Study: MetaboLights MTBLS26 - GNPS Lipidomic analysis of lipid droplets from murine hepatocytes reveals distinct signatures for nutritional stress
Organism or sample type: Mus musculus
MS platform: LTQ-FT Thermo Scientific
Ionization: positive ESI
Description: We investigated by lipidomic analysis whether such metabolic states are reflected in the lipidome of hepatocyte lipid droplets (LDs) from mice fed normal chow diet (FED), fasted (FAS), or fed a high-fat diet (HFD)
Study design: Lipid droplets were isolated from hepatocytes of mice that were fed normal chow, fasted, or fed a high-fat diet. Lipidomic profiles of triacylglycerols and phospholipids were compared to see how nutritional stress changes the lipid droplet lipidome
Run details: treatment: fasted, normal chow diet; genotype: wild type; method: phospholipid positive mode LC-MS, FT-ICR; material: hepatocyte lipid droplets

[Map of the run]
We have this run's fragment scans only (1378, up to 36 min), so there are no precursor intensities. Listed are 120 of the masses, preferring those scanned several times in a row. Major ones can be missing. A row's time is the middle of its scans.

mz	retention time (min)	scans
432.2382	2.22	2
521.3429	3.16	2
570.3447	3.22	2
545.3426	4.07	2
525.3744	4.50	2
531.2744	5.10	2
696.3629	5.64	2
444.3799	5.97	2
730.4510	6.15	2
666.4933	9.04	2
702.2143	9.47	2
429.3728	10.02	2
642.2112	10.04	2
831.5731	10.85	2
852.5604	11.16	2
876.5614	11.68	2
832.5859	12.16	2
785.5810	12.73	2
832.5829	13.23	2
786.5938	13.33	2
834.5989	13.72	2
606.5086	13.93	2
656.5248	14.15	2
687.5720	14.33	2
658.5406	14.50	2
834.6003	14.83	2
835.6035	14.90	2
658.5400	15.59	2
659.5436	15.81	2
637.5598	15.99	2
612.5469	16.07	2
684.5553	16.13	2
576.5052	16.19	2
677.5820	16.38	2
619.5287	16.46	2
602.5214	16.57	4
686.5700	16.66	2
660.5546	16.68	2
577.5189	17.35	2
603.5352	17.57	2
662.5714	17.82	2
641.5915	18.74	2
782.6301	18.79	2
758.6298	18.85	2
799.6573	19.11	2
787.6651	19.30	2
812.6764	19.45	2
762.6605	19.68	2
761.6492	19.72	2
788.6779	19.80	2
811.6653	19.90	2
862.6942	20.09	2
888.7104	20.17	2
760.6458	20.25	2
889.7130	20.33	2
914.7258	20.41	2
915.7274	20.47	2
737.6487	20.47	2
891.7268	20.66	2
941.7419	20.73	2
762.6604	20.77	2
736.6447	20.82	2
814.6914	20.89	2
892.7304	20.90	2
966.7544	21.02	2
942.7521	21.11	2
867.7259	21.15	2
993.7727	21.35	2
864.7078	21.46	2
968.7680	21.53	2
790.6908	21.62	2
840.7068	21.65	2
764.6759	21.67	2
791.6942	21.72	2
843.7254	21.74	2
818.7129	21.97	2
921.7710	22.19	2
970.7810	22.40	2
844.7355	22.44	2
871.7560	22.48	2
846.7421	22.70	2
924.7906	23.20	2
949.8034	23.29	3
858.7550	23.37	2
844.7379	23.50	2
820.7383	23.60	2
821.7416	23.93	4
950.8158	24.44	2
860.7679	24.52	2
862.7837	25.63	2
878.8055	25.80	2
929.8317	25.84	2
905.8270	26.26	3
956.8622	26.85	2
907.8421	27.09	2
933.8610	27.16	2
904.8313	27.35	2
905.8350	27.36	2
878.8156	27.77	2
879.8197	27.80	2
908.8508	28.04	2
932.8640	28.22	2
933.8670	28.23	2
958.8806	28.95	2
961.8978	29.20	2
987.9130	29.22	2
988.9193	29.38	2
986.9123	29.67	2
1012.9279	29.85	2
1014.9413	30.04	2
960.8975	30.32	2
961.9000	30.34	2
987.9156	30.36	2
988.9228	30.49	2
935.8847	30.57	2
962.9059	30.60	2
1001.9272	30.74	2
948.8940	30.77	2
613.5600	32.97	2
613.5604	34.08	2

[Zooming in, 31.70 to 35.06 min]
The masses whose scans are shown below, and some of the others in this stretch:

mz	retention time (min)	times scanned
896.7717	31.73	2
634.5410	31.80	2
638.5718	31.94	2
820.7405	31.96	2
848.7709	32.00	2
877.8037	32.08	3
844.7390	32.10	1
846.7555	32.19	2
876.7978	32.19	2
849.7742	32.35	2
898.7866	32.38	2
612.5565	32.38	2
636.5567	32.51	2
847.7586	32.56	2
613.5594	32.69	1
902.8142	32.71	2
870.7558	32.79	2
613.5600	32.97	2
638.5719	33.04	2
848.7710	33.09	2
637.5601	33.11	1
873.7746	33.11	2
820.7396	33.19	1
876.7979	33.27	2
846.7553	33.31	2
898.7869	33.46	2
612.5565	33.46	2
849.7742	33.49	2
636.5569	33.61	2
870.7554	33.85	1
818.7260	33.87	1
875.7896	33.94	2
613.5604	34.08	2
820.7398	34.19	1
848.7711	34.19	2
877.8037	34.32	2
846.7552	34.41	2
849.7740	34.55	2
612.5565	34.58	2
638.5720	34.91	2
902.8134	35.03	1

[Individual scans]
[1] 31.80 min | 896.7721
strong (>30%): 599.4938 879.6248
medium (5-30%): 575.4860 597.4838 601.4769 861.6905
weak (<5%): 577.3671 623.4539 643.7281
Ion formula C57H102NO6+; adduct and structure open. A better scan would help confirm this. Some main peaks are unassigned, so the spectrum may be mixed.

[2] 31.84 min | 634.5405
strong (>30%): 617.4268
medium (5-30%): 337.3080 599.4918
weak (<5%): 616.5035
Tentative composition C37H73NNaO5+. Another ion of the same compound would help confirm this. Some main peaks are unassigned, so the spectrum may be mixed.

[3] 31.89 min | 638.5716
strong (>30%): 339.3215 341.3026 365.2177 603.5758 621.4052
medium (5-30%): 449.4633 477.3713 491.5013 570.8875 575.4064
Tentative composition C39H76NO5+.

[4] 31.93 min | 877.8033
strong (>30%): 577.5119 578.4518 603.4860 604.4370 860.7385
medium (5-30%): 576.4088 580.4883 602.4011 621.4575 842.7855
Tentative composition C55H106NO6+. The selected precursor is its M+1 isotope peak.

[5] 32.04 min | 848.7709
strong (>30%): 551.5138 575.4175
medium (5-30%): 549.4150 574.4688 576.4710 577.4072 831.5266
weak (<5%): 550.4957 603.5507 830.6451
Tentative composition C53H102NO6+. Some main peaks are unassigned, so the spectrum may be mixed.

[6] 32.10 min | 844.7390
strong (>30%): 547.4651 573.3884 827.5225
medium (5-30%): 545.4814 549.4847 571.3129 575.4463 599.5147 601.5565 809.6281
Ion formula C53H98NO6+; adduct and structure open. Some main peaks are unassigned, so the spectrum may be mixed.

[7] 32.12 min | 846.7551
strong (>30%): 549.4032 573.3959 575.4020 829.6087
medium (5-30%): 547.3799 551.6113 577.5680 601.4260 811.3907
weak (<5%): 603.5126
Tentative composition C53H100NO6+. A better scan would help confirm this. Some main peaks are unassigned, so the spectrum may be mixed.

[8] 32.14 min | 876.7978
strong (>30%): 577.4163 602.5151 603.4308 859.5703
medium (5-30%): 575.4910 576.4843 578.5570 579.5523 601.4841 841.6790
Tentative composition C55H106NO6+. A better scan would help confirm this. Some main peaks are unassigned, so the spectrum may be mixed.

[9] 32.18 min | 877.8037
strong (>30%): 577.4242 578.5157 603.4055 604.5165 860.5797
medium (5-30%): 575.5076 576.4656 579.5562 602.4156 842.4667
Tentative composition C55H106NO6+. The selected precursor is its M+1 isotope peak.

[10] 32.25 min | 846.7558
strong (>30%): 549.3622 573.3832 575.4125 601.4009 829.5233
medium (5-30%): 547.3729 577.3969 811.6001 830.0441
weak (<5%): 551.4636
Tentative composition C53H100NO6+. A better scan would help confirm this. Some main peaks are unassigned, so the spectrum may be mixed.

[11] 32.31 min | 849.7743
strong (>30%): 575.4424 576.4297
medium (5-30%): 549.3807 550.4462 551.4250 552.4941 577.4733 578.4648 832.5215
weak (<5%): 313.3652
Tentative composition C53H102NO6+. The selected precursor is its M+1 isotope peak.

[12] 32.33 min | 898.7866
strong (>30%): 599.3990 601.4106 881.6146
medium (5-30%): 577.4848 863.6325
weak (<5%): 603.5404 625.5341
Tentative composition C57H104NO6+. Some main peaks are unassigned, so the spectrum may be mixed.

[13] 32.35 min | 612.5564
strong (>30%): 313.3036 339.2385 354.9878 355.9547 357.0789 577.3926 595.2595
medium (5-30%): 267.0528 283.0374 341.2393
Tentative composition C37H74NO5+. A better scan would help confirm this. Some main peaks are unassigned, so the spectrum may be mixed.

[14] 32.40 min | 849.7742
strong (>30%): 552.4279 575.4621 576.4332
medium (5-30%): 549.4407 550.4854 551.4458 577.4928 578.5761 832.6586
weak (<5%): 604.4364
Tentative composition C53H102NO6+. The selected precursor is its M+1 isotope peak.

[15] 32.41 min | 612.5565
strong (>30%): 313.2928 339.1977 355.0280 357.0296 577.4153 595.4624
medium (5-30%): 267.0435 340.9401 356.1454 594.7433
Tentative composition C37H74NO5+. A better scan would help confirm this. Some main peaks are unassigned, so the spectrum may be mixed.

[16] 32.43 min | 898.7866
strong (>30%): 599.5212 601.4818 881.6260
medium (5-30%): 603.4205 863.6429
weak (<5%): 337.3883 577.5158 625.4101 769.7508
Tentative composition C57H104NO6+. Some main peaks are unassigned, so the spectrum may be mixed.

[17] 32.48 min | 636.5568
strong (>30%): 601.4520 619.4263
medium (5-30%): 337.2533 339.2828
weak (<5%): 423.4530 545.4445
Tentative composition C39H74NO5+. A better scan would help confirm this. Some main peaks are unassigned, so the spectrum may be mixed.

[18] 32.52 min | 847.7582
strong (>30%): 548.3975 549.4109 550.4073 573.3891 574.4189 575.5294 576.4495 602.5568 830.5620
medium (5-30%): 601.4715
Tentative composition C53H100NO6+. The selected precursor is its M+1 isotope peak.

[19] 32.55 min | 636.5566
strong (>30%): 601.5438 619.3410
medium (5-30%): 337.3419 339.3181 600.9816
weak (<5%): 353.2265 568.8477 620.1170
Tentative composition C39H74NO5+. A better scan would help confirm this. Some main peaks are unassigned, so the spectrum may be mixed.

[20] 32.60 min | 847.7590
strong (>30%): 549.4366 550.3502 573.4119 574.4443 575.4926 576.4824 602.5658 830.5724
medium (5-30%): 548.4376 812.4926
Tentative composition C53H100NO6+. The selected precursor is its M+1 isotope peak.

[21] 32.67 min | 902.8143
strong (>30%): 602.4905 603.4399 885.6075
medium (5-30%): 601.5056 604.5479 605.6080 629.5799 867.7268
Tentative composition C57H108NO6+. Some main peaks are unassigned, so the spectrum may be mixed.

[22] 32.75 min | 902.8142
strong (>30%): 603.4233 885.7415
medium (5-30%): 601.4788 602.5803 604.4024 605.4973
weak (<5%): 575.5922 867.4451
Tentative composition C57H108NO6+. Some main peaks are unassigned, so the spectrum may be mixed.

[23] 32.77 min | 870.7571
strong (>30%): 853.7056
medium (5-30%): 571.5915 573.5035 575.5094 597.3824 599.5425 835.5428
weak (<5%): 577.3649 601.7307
Tentative composition C55H100NO6+. Some main peaks are unassigned, so the spectrum may be mixed.

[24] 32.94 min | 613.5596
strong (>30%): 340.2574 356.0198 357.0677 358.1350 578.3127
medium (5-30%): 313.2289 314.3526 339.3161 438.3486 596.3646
Tentative composition C37H74NO5+. The selected precursor is its M+1 isotope peak.

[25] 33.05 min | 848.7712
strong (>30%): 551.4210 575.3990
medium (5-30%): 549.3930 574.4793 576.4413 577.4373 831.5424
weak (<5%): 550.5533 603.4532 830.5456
Tentative composition C53H102NO6+. A better scan would help confirm this. Some main peaks are unassigned, so the spectrum may be mixed.

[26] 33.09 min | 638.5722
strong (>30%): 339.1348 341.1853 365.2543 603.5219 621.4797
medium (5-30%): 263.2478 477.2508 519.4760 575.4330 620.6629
Tentative composition C39H76NO5+. A better scan would help confirm this. Some main peaks are unassigned, so the spectrum may be mixed.

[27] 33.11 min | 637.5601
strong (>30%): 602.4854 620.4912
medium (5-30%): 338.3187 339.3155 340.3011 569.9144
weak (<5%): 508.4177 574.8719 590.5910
Tentative composition C39H74NO5+. The selected precursor is its M+1 isotope peak.

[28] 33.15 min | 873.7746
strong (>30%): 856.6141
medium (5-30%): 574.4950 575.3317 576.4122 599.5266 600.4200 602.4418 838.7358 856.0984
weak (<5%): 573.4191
Tentative composition C55H102NO6+. The selected precursor is its M+1 isotope peak.

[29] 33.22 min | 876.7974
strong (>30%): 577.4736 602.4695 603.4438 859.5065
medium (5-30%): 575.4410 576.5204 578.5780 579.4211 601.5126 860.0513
Tentative composition C55H106NO6+. A better scan would help confirm this. Some main peaks are unassigned, so the spectrum may be mixed.

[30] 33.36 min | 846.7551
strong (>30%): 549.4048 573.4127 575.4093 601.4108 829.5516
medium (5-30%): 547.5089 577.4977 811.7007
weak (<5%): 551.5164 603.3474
Tentative composition C53H100NO6+. A better scan would help confirm this. Some main peaks are unassigned, so the spectrum may be mixed.

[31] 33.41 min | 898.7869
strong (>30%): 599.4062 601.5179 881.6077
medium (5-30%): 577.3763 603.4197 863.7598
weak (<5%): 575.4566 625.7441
Tentative composition C57H104NO6+. Some main peaks are unassigned, so the spectrum may be mixed.

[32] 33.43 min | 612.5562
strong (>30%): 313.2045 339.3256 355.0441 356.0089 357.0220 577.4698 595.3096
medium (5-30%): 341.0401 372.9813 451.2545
Tentative composition C37H74NO5+. Some main peaks are unassigned, so the spectrum may be mixed.

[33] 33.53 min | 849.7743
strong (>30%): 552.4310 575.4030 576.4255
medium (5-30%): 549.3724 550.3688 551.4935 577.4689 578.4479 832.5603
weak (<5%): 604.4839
Tentative composition C53H102NO6+. The selected precursor is its M+1 isotope peak.

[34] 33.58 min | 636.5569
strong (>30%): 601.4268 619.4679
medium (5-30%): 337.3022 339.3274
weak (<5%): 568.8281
Tentative composition C39H74NO5+. A better scan would help confirm this. Some main peaks are unassigned, so the spectrum may be mixed.

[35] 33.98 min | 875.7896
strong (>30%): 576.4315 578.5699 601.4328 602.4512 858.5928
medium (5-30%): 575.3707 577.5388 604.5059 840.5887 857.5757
Tentative composition C55H104NO6+. The selected precursor is its M+1 isotope peak.

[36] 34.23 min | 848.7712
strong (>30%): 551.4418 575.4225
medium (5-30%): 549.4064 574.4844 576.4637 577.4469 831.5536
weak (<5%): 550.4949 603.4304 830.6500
Tentative composition C53H102NO6+. A better scan would help confirm this. Some main peaks are unassigned, so the spectrum may be mixed.

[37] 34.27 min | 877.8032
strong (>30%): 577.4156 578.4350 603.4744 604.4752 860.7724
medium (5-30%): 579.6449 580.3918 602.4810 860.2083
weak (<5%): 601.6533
Tentative composition C55H106NO6+. The selected precursor is its M+1 isotope peak.

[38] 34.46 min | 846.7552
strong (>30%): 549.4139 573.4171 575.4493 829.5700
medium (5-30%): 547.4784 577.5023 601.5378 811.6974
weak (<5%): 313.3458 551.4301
Tentative composition C53H100NO6+. A better scan would help confirm this.
Peak formulas, by exact mass:
- 549.4139 C33H57O6+
- 551.4301 C33H59O6+
- 601.5378 C36H73O6+

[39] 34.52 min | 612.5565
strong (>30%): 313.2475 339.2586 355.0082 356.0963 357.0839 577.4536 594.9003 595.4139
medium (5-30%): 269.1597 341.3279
Tentative composition C37H74NO5+. A better scan would help confirm this. Some main peaks are unassigned, so the spectrum may be mixed.

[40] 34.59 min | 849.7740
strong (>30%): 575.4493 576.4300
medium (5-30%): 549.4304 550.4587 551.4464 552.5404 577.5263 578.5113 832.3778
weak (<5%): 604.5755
Tentative composition C53H102NO6+. The selected precursor is its M+1 isotope peak.

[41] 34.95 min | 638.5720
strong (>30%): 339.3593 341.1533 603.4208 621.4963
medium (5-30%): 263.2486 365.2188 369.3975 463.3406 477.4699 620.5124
Tentative composition C39H76NO5+. A better scan would help confirm this.

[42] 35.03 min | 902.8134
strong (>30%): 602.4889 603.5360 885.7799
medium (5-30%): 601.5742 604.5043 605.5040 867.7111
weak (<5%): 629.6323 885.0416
Tentative composition C57H108NO6+.
Peak formulas, by exact mass:
- 601.5742 C37H77O5+
- 603.5360 C39H71O4+

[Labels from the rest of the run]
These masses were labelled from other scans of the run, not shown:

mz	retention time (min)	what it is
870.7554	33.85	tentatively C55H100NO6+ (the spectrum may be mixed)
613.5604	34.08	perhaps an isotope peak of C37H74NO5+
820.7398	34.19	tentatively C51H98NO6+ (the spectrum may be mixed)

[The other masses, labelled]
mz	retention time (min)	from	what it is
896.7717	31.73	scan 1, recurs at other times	probably C57H102NO6+ (the spectrum may be mixed) (perhaps background, or a peak's tail)
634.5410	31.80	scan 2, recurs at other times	tentatively C37H73NNaO5+ (the spectrum may be mixed) (perhaps background, or a peak's tail)
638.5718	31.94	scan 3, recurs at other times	tentatively C39H76NO5+ (perhaps background, or a peak's tail)
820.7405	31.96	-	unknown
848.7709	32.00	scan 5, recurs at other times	tentatively C53H102NO6+ (the spectrum may be mixed) (perhaps background, or a peak's tail)
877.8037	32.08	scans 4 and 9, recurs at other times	perhaps an isotope peak of C55H106NO6+ (perhaps background, or a peak's tail)
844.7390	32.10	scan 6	probably C53H98NO6+ (the spectrum may be mixed)
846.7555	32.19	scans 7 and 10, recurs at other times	tentatively C53H100NO6+ (the spectrum may be mixed) (perhaps background, or a peak's tail)
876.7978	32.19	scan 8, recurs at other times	tentatively C55H106NO6+ (the spectrum may be mixed) (perhaps background, or a peak's tail)
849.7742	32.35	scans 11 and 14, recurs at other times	perhaps an isotope peak of C53H102NO6+ (perhaps background, or a peak's tail)
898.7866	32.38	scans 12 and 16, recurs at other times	tentatively C57H104NO6+ (the spectrum may be mixed) (perhaps background, or a peak's tail)
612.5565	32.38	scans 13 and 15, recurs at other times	tentatively C37H74NO5+ (the spectrum may be mixed) (perhaps background, or a peak's tail)
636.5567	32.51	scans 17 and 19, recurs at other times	tentatively C39H74NO5+ (the spectrum may be mixed) (perhaps background, or a peak's tail)
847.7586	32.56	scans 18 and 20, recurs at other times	perhaps an isotope peak of C53H100NO6+ (perhaps background, or a peak's tail)
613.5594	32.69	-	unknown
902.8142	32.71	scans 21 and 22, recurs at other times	tentatively C57H108NO6+ (the spectrum may be mixed) (perhaps background, or a peak's tail)
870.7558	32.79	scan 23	tentatively C55H100NO6+ (the spectrum may be mixed)
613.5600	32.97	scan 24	perhaps an isotope peak of C37H74NO5+
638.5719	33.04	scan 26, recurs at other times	tentatively C39H76NO5+ (the spectrum may be mixed) (perhaps background, or a peak's tail)
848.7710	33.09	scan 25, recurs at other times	tentatively C53H102NO6+ (the spectrum may be mixed) (perhaps background, or a peak's tail)
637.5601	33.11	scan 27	perhaps an isotope peak of C39H74NO5+
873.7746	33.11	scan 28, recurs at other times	perhaps an isotope peak of C55H102NO6+ (perhaps background, or a peak's tail)
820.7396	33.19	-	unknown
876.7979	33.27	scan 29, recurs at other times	tentatively C55H106NO6+ (the spectrum may be mixed) (perhaps background, or a peak's tail)
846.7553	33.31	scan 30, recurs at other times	tentatively C53H100NO6+ (the spectrum may be mixed) (perhaps background, or a peak's tail)
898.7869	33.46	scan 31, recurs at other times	tentatively C57H104NO6+ (the spectrum may be mixed) (perhaps background, or a peak's tail)
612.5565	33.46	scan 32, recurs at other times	tentatively C37H74NO5+ (the spectrum may be mixed) (perhaps background, or a peak's tail)
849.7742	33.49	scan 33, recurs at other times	perhaps an isotope peak of C53H102NO6+ (perhaps background, or a peak's tail)
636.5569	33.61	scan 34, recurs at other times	tentatively C39H74NO5+ (the spectrum may be mixed) (perhaps background, or a peak's tail)
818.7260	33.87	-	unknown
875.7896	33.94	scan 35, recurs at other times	perhaps an isotope peak of C55H104NO6+ (perhaps background, or a peak's tail)
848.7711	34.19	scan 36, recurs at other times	tentatively C53H102NO6+ (the spectrum may be mixed) (perhaps background, or a peak's tail)
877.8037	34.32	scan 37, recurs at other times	perhaps an isotope peak of C55H106NO6+ (perhaps background, or a peak's tail)
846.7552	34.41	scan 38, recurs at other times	tentatively C53H100NO6+ (perhaps background, or a peak's tail)
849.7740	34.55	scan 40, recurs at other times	perhaps an isotope peak of C53H102NO6+ (perhaps background, or a peak's tail)
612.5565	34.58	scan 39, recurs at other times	tentatively C37H74NO5+ (the spectrum may be mixed) (perhaps background, or a peak's tail)
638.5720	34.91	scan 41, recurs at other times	tentatively C39H76NO5+ (perhaps background, or a peak's tail)
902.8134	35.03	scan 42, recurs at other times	tentatively C57H108NO6+ (perhaps background, or a peak's tail)